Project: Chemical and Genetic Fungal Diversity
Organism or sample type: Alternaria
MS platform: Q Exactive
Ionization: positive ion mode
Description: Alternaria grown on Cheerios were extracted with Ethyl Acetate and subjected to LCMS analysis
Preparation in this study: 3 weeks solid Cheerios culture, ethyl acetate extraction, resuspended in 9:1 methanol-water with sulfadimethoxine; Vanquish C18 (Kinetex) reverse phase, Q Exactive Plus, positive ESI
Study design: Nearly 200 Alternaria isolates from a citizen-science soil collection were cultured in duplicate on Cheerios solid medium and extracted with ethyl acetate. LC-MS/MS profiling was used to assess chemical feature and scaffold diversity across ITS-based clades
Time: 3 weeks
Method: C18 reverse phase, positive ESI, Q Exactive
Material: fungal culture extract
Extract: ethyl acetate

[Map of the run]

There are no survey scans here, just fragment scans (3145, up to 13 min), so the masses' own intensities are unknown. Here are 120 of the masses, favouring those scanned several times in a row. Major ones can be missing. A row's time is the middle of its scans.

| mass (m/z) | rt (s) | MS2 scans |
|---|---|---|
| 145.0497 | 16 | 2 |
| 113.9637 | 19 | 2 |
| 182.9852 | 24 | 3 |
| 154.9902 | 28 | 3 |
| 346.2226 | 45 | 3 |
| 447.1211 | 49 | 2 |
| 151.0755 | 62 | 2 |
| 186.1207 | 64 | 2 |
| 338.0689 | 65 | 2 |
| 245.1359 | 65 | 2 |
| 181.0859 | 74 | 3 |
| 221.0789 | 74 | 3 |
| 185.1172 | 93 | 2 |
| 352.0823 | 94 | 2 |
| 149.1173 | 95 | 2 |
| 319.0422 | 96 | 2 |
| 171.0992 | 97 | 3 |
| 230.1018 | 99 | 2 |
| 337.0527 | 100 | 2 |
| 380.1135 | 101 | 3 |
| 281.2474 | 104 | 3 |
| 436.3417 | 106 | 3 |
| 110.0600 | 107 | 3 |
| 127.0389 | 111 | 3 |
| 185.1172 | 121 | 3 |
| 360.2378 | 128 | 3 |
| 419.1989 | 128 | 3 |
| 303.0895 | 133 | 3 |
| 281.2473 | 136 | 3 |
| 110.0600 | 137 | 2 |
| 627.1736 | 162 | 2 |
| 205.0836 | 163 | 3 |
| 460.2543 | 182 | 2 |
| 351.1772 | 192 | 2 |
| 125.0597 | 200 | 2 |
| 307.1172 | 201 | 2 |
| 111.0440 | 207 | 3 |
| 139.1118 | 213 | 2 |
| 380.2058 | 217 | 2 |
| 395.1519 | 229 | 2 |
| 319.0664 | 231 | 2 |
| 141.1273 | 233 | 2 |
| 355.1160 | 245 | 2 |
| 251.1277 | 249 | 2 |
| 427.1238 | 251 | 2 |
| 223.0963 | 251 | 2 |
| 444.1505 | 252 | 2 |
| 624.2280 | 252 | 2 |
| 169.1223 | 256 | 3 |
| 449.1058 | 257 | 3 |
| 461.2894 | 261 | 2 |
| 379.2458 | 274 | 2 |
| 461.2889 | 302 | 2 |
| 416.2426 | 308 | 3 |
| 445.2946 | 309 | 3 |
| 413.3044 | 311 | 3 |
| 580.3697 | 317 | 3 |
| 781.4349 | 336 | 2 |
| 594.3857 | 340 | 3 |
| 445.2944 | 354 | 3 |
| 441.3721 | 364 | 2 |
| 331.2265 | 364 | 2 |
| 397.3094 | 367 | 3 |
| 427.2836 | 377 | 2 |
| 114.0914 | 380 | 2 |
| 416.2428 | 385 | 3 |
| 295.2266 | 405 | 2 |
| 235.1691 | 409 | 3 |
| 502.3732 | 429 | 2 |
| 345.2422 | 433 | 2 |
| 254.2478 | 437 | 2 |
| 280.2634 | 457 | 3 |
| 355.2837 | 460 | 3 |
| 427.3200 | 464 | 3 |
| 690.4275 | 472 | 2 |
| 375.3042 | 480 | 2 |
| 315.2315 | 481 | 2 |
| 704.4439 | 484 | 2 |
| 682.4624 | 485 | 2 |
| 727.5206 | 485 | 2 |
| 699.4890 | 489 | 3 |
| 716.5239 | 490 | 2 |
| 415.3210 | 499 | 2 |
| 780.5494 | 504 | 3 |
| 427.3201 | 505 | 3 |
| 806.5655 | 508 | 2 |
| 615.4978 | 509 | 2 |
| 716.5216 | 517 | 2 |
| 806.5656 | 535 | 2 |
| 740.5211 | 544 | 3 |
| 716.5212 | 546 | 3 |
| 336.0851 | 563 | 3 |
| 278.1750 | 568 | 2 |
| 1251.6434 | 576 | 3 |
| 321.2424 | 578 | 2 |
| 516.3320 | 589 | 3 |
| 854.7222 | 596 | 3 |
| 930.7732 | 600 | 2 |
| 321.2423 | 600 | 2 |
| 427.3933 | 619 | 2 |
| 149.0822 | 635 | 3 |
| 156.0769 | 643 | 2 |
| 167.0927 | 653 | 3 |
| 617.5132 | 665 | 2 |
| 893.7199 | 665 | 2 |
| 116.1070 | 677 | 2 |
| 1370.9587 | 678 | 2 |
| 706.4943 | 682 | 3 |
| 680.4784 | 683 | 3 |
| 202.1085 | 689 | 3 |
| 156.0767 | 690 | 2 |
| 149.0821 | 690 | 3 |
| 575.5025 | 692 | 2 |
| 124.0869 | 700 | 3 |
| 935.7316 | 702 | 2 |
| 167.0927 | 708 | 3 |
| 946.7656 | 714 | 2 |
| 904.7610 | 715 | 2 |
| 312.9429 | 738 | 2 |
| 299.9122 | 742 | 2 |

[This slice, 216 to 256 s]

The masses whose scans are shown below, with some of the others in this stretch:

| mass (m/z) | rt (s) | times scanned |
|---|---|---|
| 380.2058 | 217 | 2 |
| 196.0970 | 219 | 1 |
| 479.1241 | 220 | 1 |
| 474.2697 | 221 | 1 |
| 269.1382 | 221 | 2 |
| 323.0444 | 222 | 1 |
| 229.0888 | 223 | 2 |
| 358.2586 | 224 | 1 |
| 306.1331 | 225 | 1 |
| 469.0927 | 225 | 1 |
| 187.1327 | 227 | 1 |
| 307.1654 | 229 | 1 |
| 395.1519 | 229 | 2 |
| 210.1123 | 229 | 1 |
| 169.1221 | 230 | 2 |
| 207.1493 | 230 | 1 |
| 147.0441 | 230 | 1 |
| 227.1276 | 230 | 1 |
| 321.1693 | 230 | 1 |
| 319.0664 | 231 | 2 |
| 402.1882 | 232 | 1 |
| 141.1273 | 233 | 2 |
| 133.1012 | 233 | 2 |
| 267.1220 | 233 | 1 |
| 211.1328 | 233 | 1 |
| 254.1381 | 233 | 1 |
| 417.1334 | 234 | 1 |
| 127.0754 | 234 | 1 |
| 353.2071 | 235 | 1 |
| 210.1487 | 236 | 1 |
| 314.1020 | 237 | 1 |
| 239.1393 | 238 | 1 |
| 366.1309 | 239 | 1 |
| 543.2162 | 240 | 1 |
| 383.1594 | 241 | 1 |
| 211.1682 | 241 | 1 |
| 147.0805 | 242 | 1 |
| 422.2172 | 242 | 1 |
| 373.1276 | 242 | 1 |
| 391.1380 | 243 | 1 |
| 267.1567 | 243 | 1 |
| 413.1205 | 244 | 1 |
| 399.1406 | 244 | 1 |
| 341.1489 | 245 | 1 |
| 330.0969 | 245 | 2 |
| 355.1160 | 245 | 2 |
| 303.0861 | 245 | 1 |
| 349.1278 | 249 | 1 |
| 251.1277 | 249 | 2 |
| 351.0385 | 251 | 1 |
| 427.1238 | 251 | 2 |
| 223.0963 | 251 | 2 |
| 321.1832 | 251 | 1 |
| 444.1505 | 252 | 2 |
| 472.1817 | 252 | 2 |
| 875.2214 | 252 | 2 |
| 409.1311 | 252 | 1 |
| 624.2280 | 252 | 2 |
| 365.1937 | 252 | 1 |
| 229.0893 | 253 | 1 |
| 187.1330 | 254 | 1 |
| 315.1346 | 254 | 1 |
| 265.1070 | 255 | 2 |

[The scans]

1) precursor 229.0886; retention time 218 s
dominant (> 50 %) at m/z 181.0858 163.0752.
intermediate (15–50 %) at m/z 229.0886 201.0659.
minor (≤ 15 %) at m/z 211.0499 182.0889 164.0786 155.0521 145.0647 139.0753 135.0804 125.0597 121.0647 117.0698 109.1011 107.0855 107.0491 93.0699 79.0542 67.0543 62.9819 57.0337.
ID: Ion C11H17O3S+, likely [M+H]+ of C11H16O3S; structure open. Confidence 0.86.
Annotated peaks:
m/z 57.0337 C3H5O+
m/z 93.0699 C7H9+
m/z 107.0855 C8H11+
m/z 117.0698 C9H9+
m/z 121.0647 C8H9O+
m/z 135.0804 C9H11O+ (loss of C2H6O2S)
m/z 145.0647 C10H9O+
m/z 163.0752 C10H11O2+
m/z 181.0858 C10H13O3+ (loss of CH4S)
m/z 229.0886 C11H17O3S+ (precursor)

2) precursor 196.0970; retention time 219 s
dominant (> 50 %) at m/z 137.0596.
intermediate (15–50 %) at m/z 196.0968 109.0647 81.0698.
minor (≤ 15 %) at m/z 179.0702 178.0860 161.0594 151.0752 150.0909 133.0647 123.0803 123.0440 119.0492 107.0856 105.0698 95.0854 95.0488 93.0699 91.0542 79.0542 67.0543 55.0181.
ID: Ion formula C10H14NO3+; adduct and structure open. Confidence 1.00.
Annotated peaks:
m/z 81.0698 C6H9+
m/z 105.0698 C8H9+ (loss of C2H5NO3)
m/z 109.0647 C7H9O+ (loss of C3H5NO2)
m/z 123.0803 C8H11O+ (loss of C2H3NO2)
m/z 133.0647 C9H9O+ (loss of CH5NO2)
m/z 137.0596 C8H9O2+ (loss of C2H5NO)
m/z 151.0752 C9H11O2+ (loss of CH3NO)
m/z 178.0860 C10H12NO2+ (loss of H2O)
m/z 179.0702 C10H11O3+ (loss of NH3)
m/z 196.0968 C10H14NO3+ (precursor)

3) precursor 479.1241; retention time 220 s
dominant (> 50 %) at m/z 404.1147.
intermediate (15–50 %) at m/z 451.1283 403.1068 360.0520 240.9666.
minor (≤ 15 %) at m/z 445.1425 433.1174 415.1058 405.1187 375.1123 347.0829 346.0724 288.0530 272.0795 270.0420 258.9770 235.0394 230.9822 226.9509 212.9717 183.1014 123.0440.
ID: Precursor loses CO to 451.1283. By mass alone: 123.0440 C7H7O2+. Candidate ion formulas, none certain: C23H24N2NaO6S+ 0.19; C20H25N4O6P2+ 0.11.

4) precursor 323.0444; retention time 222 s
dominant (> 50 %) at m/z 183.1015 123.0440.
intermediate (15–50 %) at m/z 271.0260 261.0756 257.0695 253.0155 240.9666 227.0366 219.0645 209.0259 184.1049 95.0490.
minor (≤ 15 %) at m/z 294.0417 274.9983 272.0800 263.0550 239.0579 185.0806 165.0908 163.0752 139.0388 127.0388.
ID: By mass alone: 139.0388 C7H7O3+, 127.0388 C6H7O3+, 123.0440 C7H7O2+, 95.0490 C6H7O+.

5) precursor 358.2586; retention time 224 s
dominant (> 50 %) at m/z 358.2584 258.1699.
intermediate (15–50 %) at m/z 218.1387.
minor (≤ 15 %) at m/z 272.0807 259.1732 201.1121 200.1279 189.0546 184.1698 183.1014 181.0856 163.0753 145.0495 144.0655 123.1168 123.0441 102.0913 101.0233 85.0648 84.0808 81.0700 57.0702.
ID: Ion C19H36NO5+, likely [M+H]+ of C19H35NO5; structure open. Confidence 0.98.
Annotated peaks:
m/z 84.0808 C5H10N+
m/z 85.0648 C5H9O+
m/z 101.0233 C4H5O3+
m/z 102.0913 C5H12NO+
m/z 123.1168 C9H15+
m/z 145.0495 C6H9O4+
m/z 184.1698 C11H22NO+
m/z 201.1121 C10H17O4+
m/z 218.1387 C10H20NO4+
m/z 258.1699 C13H24NO4+
m/z 358.2584 C19H36NO5+ (precursor)
Candidates for C19H35NO5 [M+H]+, with the chance of each:
CCCCOC(=O)CCC(=O)OCCN1C(C)(C)CC(O)CC1(C)C (in silico) 20%
CC(C)COC(=O)CCC(=O)OCCN1C(C)(C)CC(O)CC1(C)C (in silico) 3%
something else 77%

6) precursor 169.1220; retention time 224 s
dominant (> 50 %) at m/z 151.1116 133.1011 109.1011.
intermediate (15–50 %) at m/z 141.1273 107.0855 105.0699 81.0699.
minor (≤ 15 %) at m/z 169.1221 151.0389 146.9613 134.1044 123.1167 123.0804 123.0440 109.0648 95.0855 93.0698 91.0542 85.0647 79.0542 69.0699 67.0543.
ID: Ion formula C10H17O2+; adduct and structure open. Confidence 1.00. Likely class: Lactones.
Annotated peaks:
m/z 67.0543 C5H7+
m/z 69.0699 C5H9+
m/z 79.0542 C6H7+ (loss of C4H10O2)
m/z 81.0699 C6H9+ (loss of C4H8O2)
m/z 85.0647 C5H9O+ (loss of C5H8O)
m/z 91.0542 C7H7+
m/z 93.0698 C7H9+ (loss of C3H8O2)
m/z 95.0855 C7H11+ (loss of C3H6O2)
m/z 105.0699 C8H9+
m/z 107.0855 C8H11+ (loss of C2H6O2)
m/z 109.0648 C7H9O+ (loss of C3H8O)
m/z 109.1011 C8H13+ (loss of C2H4O2)
m/z 123.0804 C8H11O+ (loss of C2H6O)
m/z 123.1167 C9H15+ (loss of CH2O2)
m/z 133.1011 C10H13+ (loss of 2 H2O)
m/z 141.1273 C9H17O+ (loss of CO)
m/z 151.1116 C10H15O+ (loss of H2O)
m/z 169.1221 C10H17O2+ (precursor)

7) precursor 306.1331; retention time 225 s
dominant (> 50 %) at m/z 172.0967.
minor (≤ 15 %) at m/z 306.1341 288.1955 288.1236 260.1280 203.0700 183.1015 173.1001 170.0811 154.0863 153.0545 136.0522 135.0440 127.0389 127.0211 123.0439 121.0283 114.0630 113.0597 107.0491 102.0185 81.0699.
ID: Ion C16H20NO5+, likely [M+H]+ of C16H19NO5; structure open. Confidence 0.84.
Annotated peaks:
m/z 107.0491 C7H7O+
m/z 135.0440 C8H7O2+
m/z 170.0811 C8H12NO3+
m/z 172.0967 C8H14NO3+
m/z 306.1341 C16H20NO5+ (precursor)

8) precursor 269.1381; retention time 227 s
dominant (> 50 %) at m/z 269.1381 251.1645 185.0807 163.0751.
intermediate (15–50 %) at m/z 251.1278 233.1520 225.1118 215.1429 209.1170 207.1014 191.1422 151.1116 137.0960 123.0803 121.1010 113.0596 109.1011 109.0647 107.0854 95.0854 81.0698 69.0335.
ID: Ion formula C14H21O5+; adduct and structure open. Confidence 0.99.
Annotated peaks:
m/z 69.0335 C4H5O+
m/z 81.0698 C6H9+
m/z 95.0854 C7H11+
m/z 107.0854 C8H11+
m/z 109.0647 C7H9O+
m/z 109.1011 C8H13+
m/z 113.0596 C6H9O2+
m/z 121.1010 C9H13+
m/z 123.0803 C8H11O+
m/z 137.0960 C9H13O+
m/z 151.1116 C10H15O+
m/z 163.0751 C10H11O2+
m/z 185.0807 C9H13O4+ (loss of C5H8O)
m/z 191.1422 C13H19O+ (loss of CH2O4)
m/z 207.1014 C12H15O3+ (loss of C2H6O2)
m/z 209.1170 C12H17O3+ (loss of C2H4O2)
m/z 225.1118 C12H17O4+ (loss of C2H4O)
m/z 251.1278 C14H19O4+ (loss of H2O)
m/z 269.1381 C14H21O5+ (precursor)

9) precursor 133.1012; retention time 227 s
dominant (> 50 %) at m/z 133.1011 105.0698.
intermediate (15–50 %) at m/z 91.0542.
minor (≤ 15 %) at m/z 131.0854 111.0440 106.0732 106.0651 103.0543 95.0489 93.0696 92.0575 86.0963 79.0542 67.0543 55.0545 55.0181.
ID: Ion formula C10H13+; adduct and structure open. Confidence 1.00.
Annotated peaks:
m/z 79.0542 C6H7+ (loss of C4H6)
m/z 91.0542 C7H7+ (loss of C3H6)
m/z 105.0698 C8H9+ (loss of C2H4)
m/z 133.1011 C10H13+ (precursor)

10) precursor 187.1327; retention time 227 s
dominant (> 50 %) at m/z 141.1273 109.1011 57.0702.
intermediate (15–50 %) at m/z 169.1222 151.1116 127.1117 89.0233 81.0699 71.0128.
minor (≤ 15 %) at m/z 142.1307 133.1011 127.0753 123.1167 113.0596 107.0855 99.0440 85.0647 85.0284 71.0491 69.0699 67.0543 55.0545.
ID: Ion formula C10H19O3+; adduct and structure open. Confidence 1.00.
Annotated peaks:
m/z 55.0545 C4H7+
m/z 57.0702 C4H9+
m/z 67.0543 C5H7+
m/z 69.0699 C5H9+
m/z 71.0128 C3H3O2+
m/z 71.0491 C4H7O+
m/z 81.0699 C6H9+
m/z 85.0284 C4H5O2+
m/z 85.0647 C5H9O+
m/z 89.0233 C3H5O3+ (loss of C7H14)
m/z 99.0440 C5H7O2+ (loss of C5H12O)
m/z 107.0855 C8H11+
m/z 109.1011 C8H13+ (loss of C2H6O3)
m/z 113.0596 C6H9O2+ (loss of C4H10O)
m/z 123.1167 C9H15+ (loss of CH2O2 + H2O)
m/z 127.0753 C7H11O2+ (loss of C3H8O)
m/z 127.1117 C8H15O+ (loss of C2H4O2)
m/z 133.1011 C10H13+ (loss of 3 H2O)
m/z 141.1273 C9H17O+ (loss of CH2O2)
m/z 151.1116 C10H15O+ (loss of 2 H2O)
m/z 169.1222 C10H17O2+ (loss of H2O)

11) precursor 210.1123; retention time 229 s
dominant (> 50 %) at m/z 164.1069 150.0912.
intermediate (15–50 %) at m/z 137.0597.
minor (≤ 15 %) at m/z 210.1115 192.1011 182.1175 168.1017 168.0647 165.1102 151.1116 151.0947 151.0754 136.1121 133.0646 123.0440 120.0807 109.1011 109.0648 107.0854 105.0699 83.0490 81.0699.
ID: Ion formula C11H16NO3+; adduct and structure open. Confidence 1.00.
Annotated peaks:
m/z 81.0699 C6H9+
m/z 109.0648 C7H9O+
m/z 123.0440 C7H7O2+ (loss of C4H9NO)
m/z 137.0597 C8H9O2+ (loss of C3H7NO)
m/z 150.0912 C9H12NO+ (loss of C2H4O2)
m/z 151.0754 C9H11O2+ (loss of C2H5NO)
m/z 151.1116 C10H15O+ (loss of CHNO2)
m/z 164.1069 C10H14NO+ (loss of CH2O2)
m/z 182.1175 C10H16NO2+ (loss of CO)
m/z 210.1115 C11H16NO3+ (precursor)

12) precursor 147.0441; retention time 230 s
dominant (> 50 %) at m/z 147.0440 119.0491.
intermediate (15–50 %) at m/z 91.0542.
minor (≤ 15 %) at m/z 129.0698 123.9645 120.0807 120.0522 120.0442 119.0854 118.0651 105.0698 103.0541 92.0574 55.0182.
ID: Ion formula C9H7O2+; adduct and structure open. Confidence 1.00.
Annotated peaks:
m/z 91.0542 C7H7+ (loss of C2O2)
m/z 103.0541 C8H7+ (loss of CO2)
m/z 119.0491 C8H7O+ (loss of CO)
m/z 147.0440 C9H7O2+ (precursor)

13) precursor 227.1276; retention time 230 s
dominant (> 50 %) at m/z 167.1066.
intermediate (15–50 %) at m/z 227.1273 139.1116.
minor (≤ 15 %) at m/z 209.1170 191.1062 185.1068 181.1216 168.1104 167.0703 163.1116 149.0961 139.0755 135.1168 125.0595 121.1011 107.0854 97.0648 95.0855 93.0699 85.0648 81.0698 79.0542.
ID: Ion formula C12H19O4+; adduct and structure open. Confidence 1.00.
Annotated peaks:
m/z 81.0698 C6H9+
m/z 93.0699 C7H9+
m/z 95.0855 C7H11+
m/z 97.0648 C6H9O+
m/z 107.0854 C8H11+
m/z 121.1011 C9H13+
m/z 125.0595 C7H9O2+
m/z 139.0755 C8H11O2+ (loss of C4H8O2)
m/z 139.1116 C9H15O+ (loss of C3H4O3)
m/z 149.0961 C10H13O+ (loss of C2H6O3)
m/z 163.1116 C11H15O+ (loss of CH2O2 + H2O)
m/z 167.0703 C9H11O3+ (loss of C3H8O)
m/z 167.1066 C10H15O2+ (loss of C2H4O2)
m/z 181.1216 C11H17O2+ (loss of CH2O2)
m/z 191.1062 C12H15O2+ (loss of 2 H2O)
m/z 209.1170 C12H17O3+ (loss of H2O)
m/z 227.1273 C12H19O4+ (precursor)

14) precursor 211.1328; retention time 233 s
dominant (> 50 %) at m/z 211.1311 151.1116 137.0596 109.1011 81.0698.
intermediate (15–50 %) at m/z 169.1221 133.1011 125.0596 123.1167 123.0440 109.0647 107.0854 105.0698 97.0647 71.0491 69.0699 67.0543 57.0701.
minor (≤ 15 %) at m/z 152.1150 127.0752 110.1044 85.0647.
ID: Level 3: C12H18O3 | [M+H]+ | Jasmonic acid or isomer | CCC=CCC1C(=O)CCC1CC(=O)O. Belongs to Fatty Acyls.
Annotated peaks:
m/z 57.0701 C4H9+
m/z 67.0543 C5H7+
m/z 69.0699 C5H9+
m/z 71.0491 C4H7O+
m/z 81.0698 C6H9+
m/z 85.0647 C5H9O+
m/z 97.0647 C6H9O+
m/z 105.0698 C8H9+
m/z 107.0854 C8H11+
m/z 109.0647 C7H9O+
m/z 109.1011 C8H13+
m/z 123.1167 C9H15+ (loss of C3H4O3)
m/z 125.0596 C7H9O2+ (loss of C5H10O)
m/z 127.0752 C7H11O2+ (loss of C5H8O)
m/z 133.1011 C10H13+ (loss of C2H6O3)
m/z 137.0596 C8H9O2+ (loss of C4H10O)
m/z 151.1116 C10H15O+ (loss of C2H4O2)
m/z 211.1311 C12H19O3+ (precursor)

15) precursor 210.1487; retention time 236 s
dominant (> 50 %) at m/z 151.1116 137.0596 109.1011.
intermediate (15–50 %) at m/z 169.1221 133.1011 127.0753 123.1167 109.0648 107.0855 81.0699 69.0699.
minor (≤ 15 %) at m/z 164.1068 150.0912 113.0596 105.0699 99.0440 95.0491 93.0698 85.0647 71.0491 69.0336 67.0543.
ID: Ion formula probably C12H20NO2+. Confidence 0.69.
Annotated peaks:
m/z 67.0543 C5H7+
m/z 69.0336 C4H5O+
m/z 69.0699 C5H9+
m/z 71.0491 C4H7O+
m/z 81.0699 C6H9+
m/z 85.0647 C5H9O+
m/z 93.0698 C7H9+
m/z 95.0491 C6H7O+
m/z 99.0440 C5H7O2+
m/z 105.0699 C8H9+
m/z 107.0855 C8H11+
m/z 109.0648 C7H9O+
m/z 109.1011 C8H13+
m/z 113.0596 C6H9O2+ (loss of C6H11N)
m/z 123.1167 C9H15+ (loss of C3H5NO2)
m/z 127.0753 C7H11O2+ (loss of C5H9N)
m/z 133.1011 C10H13+ (loss of C2H7NO2)
m/z 137.0596 C8H9O2+ (loss of C4H11N)
m/z 150.0912 C9H12NO+ (loss of C3H8O)
m/z 151.1116 C10H15O+ (loss of C2H5NO)
m/z 164.1068 C10H14NO+ (loss of C2H6O)
m/z 169.1221 C10H17O2+ (loss of C2H3N)

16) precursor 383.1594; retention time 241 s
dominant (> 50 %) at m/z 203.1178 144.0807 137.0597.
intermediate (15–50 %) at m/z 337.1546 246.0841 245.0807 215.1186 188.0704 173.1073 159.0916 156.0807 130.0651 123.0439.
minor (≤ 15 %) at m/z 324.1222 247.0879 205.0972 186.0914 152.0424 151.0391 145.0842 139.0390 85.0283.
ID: Ion C21H23N2O5+, likely [M+H]+ of C21H22N2O5; structure open. Confidence 0.85.
Annotated peaks:
m/z 85.0283 C4H5O2+
m/z 123.0439 C7H7O2+
m/z 130.0651 C9H8N+
m/z 137.0597 C8H9O2+
m/z 139.0390 C7H7O3+
m/z 144.0807 C10H10N+
m/z 151.0391 C8H7O3+
m/z 156.0807 C11H10N+
m/z 159.0916 C10H11N2+
m/z 173.1073 C11H13N2+
m/z 186.0914 C12H12NO+
m/z 188.0704 C11H10NO2+
m/z 203.1178 C12H15N2O+
m/z 205.0972 C11H13N2O2+
m/z 215.1186 C13H15N2O+
m/z 245.0807 C14H13O4+
m/z 324.1222 C19H18NO4+ (loss of C2H5NO)
m/z 337.1546 C20H21N2O3+ (loss of CH2O2)

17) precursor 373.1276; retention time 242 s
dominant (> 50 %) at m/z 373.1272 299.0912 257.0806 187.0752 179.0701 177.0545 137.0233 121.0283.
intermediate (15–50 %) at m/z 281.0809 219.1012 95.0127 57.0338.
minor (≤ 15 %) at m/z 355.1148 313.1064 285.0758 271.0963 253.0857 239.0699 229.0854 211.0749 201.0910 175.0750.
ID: Ion formula probably C20H21O7+. Confidence 0.70.
Annotated peaks:
m/z 57.0338 C3H5O+
m/z 95.0127 C5H3O2+
m/z 121.0283 C7H5O2+
m/z 137.0233 C7H5O3+
m/z 175.0750 C11H11O2+
m/z 177.0545 C10H9O3+
m/z 179.0701 C10H11O3+
m/z 187.0752 C12H11O2+
m/z 201.0910 C13H13O2+
m/z 211.0749 C14H11O2+
m/z 219.1012 C13H15O3+
m/z 229.0854 C14H13O3+
m/z 239.0699 C15H11O3+
m/z 253.0857 C16H13O3+
m/z 257.0806 C15H13O4+
m/z 271.0963 C16H15O4+
m/z 281.0809 C17H13O4+ (loss of C3H8O3)
m/z 285.0758 C16H13O5+ (loss of C4H8O2)
m/z 299.0912 C17H15O5+ (loss of C3H6O2)
m/z 313.1064 C18H17O5+ (loss of C2H4O2)
m/z 373.1272 C20H21O7+ (precursor)

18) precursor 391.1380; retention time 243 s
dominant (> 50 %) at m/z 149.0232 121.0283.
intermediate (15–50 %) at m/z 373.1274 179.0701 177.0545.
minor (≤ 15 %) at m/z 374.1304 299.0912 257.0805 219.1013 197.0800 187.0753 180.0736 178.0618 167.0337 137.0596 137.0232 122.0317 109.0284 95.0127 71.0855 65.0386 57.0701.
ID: Ion C20H23O8+, likely [M+H]+ of C20H22O8; structure open. Confidence 0.95.
Annotated peaks:
m/z 57.0701 C4H9+
m/z 65.0386 C5H5+
m/z 71.0855 C5H11+
m/z 121.0283 C7H5O2+
m/z 137.0232 C7H5O3+
m/z 149.0232 C8H5O3+
m/z 167.0337 C8H7O4+
m/z 177.0545 C10H9O3+
m/z 179.0701 C10H11O3+
m/z 187.0753 C12H11O2+
m/z 257.0805 C15H13O4+
m/z 299.0912 C17H15O5+ (loss of C3H8O3)
m/z 373.1274 C20H21O7+ (loss of H2O)

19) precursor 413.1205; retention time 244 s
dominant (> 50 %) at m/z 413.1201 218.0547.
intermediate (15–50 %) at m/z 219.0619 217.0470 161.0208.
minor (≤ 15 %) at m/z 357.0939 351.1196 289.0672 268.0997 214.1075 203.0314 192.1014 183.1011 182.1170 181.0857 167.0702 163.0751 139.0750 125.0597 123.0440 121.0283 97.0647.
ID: Comes out with scan 18, and the two masses fit one molecule, C20H22O8, as [M+H]+ there and [M+Na]+ here. The ion is then C20H22NaO8+.
Annotated peaks:
m/z 97.0647 C6H9O+
m/z 121.0283 C7H5O2+
m/z 123.0440 C7H7O2+
m/z 125.0597 C7H9O2+
m/z 139.0750 C8H11O2+
m/z 161.0208 C7H6NaO3+
m/z 163.0751 C10H11O2+
m/z 167.0702 C9H11O3+
m/z 181.0857 C10H13O3+
m/z 183.1011 C10H15O3+
m/z 203.0314 C9H8NaO4+
m/z 217.0470 C10H10NaO4+
m/z 218.0547 C10H11NaO4+•
m/z 219.0619 C10H12NaO4+
m/z 289.0672 C13H14NaO6+
m/z 351.1196 C19H20NaO5+ (loss of CH2O3)
m/z 357.0939 C17H18NaO7+ (loss of C3H4O)
m/z 413.1201 C20H22NaO8+ (precursor)

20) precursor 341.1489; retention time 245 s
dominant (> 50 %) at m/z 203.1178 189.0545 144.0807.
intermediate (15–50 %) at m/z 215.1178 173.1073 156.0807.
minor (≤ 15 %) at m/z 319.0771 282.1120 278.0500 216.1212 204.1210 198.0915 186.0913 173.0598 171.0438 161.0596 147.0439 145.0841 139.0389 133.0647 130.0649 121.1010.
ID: Ion C19H21N2O4+, likely [M+H]+ of C19H20N2O4; structure open. Confidence 0.98. Likely class: Indoles and derivatives.
Annotated peaks:
m/z 130.0649 C9H8N+
m/z 139.0389 C7H7O3+
m/z 144.0807 C10H10N+
m/z 147.0439 C9H7O2+
m/z 156.0807 C11H10N+
m/z 161.0596 C10H9O2+
m/z 171.0438 C11H7O2+
m/z 173.1073 C11H13N2+
m/z 186.0913 C12H12NO+
m/z 189.0545 C11H9O3+
m/z 198.0915 C13H12NO+
m/z 203.1178 C12H15N2O+
m/z 215.1178 C13H15N2O+
m/z 282.1120 C17H16NO3+ (loss of C2H5NO)

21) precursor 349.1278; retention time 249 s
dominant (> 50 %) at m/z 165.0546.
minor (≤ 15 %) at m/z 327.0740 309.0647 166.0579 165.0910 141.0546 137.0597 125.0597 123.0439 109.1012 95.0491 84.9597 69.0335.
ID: Ion formula probably C18H21O7+. Confidence 0.67.
Annotated peaks:
m/z 123.0439 C7H7O2+
m/z 125.0597 C7H9O2+
m/z 137.0597 C8H9O2+
m/z 141.0546 C7H9O3+
m/z 165.0546 C9H9O3+

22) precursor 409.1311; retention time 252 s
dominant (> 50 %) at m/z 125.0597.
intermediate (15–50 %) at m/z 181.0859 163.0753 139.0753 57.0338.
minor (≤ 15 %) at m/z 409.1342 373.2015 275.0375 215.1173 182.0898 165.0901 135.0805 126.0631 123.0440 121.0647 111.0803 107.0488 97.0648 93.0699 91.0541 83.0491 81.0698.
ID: By mass alone: 135.0805 C9H11O+, 125.0597 C7H9O2+, 121.0647 C8H9O+, 111.0803 C7H11O+, 97.0648 C6H9O+, 93.0699 C7H9+, 83.0491 C5H7O+, 57.0338 C3H5O+.

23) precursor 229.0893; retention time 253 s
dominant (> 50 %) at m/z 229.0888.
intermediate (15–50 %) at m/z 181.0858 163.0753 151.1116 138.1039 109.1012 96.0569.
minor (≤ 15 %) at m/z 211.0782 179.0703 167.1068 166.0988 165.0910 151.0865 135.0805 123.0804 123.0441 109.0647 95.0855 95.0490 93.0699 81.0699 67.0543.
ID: Ion C11H17O3S+, likely [M+H]+ of C11H16O3S; structure open. Confidence 0.86.
Annotated peaks:
m/z 67.0543 C5H7+
m/z 81.0699 C6H9+
m/z 93.0699 C7H9+
m/z 95.0490 C6H7O+
m/z 95.0855 C7H11+
m/z 109.0647 C7H9O+
m/z 109.1012 C8H13+
m/z 123.0441 C7H7O2+
m/z 123.0804 C8H11O+
m/z 135.0805 C9H11O+ (loss of C2H6O2S)
m/z 151.1116 C10H15O+ (loss of CH2O2S)
m/z 163.0753 C10H11O2+
m/z 165.0910 C10H13O2+ (loss of CH4OS)
m/z 166.0988 C10H14O2+•
m/z 167.1068 C10H15O2+ (loss of CH2OS)
m/z 179.0703 C10H11O3+
m/z 181.0858 C10H13O3+ (loss of CH4S)
m/z 211.0782 C11H15O2S+ (loss of H2O)
m/z 229.0888 C11H17O3S+ (precursor)

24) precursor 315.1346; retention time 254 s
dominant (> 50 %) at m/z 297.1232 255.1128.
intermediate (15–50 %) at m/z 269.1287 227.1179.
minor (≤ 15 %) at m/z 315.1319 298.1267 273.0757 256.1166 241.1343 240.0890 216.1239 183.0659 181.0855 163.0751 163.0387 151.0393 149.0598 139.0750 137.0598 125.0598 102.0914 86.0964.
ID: Ion C17H19N2O4+, likely [M+H]+ of C17H18N2O4; structure open. Confidence 0.94.
Annotated peaks:
m/z 86.0964 C5H12N+
m/z 102.0914 C5H12NO+
m/z 125.0598 C7H9O2+
m/z 137.0598 C8H9O2+
m/z 149.0598 C9H9O2+
m/z 163.0387 C9H7O3+
m/z 163.0751 C10H11O2+
m/z 227.1179 C14H15N2O+ (loss of C3H4O3)
m/z 240.0890 C14H12N2O2+•
m/z 241.1343 C15H17N2O+ (loss of C2H2O3)
m/z 255.1128 C15H15N2O2+ (loss of C2H4O2)
m/z 269.1287 C16H17N2O2+ (loss of CH2O2)
m/z 297.1232 C17H17N2O3+ (loss of H2O)
m/z 315.1319 C17H19N2O4+ (precursor)

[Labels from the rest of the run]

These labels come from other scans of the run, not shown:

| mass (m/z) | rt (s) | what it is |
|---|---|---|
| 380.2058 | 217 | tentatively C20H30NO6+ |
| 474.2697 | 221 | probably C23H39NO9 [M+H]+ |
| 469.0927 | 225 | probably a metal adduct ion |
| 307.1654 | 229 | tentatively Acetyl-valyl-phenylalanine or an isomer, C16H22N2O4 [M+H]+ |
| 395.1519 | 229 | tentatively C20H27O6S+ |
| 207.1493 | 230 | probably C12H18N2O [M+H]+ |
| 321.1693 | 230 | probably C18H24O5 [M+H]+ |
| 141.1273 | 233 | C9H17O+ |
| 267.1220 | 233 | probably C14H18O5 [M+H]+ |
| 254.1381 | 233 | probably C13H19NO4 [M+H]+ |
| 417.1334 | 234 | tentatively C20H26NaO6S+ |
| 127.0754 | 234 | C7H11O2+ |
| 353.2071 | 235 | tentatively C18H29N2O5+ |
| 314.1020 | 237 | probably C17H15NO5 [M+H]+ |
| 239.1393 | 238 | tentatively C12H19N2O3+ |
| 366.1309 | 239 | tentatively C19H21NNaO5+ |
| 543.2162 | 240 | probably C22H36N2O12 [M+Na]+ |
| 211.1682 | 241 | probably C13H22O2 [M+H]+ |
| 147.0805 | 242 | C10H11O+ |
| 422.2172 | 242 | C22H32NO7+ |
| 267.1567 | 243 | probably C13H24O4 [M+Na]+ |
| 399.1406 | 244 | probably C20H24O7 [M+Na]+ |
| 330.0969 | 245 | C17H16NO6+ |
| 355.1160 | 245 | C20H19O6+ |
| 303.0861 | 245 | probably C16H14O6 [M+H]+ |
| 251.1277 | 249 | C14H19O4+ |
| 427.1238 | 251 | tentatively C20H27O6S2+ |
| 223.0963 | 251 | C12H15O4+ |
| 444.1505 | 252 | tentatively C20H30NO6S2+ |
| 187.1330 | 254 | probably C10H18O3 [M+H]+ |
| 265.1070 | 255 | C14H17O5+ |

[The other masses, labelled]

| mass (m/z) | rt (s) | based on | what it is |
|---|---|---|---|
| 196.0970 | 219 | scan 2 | C10H14NO3+ |
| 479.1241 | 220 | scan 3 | unlabelled |
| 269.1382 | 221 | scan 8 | C14H21O5+ |
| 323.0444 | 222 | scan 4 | unlabelled |
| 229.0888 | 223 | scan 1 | probably C11H16O3S [M+H]+ |
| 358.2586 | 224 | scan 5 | probably C19H35NO5 [M+H]+ |
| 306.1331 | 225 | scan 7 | probably C16H19NO5 [M+H]+ |
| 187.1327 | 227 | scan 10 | C10H19O3+ |
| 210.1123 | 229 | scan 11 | C11H16NO3+ |
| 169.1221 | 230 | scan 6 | C10H17O2+ |
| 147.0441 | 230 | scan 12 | C9H7O2+ |
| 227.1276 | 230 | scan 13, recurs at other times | C12H19O4+ (perhaps background, or a peak's tail) |
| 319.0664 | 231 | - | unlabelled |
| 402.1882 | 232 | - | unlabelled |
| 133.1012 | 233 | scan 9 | C10H13+ |
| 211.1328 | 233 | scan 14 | tentatively Jasmonic acid or an isomer, C12H18O3 [M+H]+ |
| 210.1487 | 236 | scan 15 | tentatively C12H20NO2+ |
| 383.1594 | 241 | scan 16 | probably C21H22N2O5 [M+H]+ |
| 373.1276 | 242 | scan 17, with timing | probably [M+H-H2O]+ of the molecule that gives 391.1380 (C20H22O8) |
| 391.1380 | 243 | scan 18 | probably C20H22O8 [M+H]+ |
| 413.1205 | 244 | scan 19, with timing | probably [M+Na]+ of the molecule that gives 391.1380 (C20H22O8) |
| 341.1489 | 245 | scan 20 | probably C19H20N2O4 [M+H]+ |
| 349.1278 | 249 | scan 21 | tentatively C18H21O7+ |
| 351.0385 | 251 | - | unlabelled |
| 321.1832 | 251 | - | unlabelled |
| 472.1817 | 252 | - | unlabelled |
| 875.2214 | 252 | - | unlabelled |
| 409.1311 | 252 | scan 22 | unlabelled |
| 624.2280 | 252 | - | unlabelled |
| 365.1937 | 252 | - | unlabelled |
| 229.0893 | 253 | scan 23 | probably C11H16O3S [M+H]+ |
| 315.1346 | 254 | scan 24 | probably C17H18N2O4 [M+H]+ |

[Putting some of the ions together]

- At 243 s, 3 masses probably come from one molecule, C20H22O8: 391.1380 [M+H]+, 413.1205 [M+Na]+ and 373.1276 [M+H-H2O]+.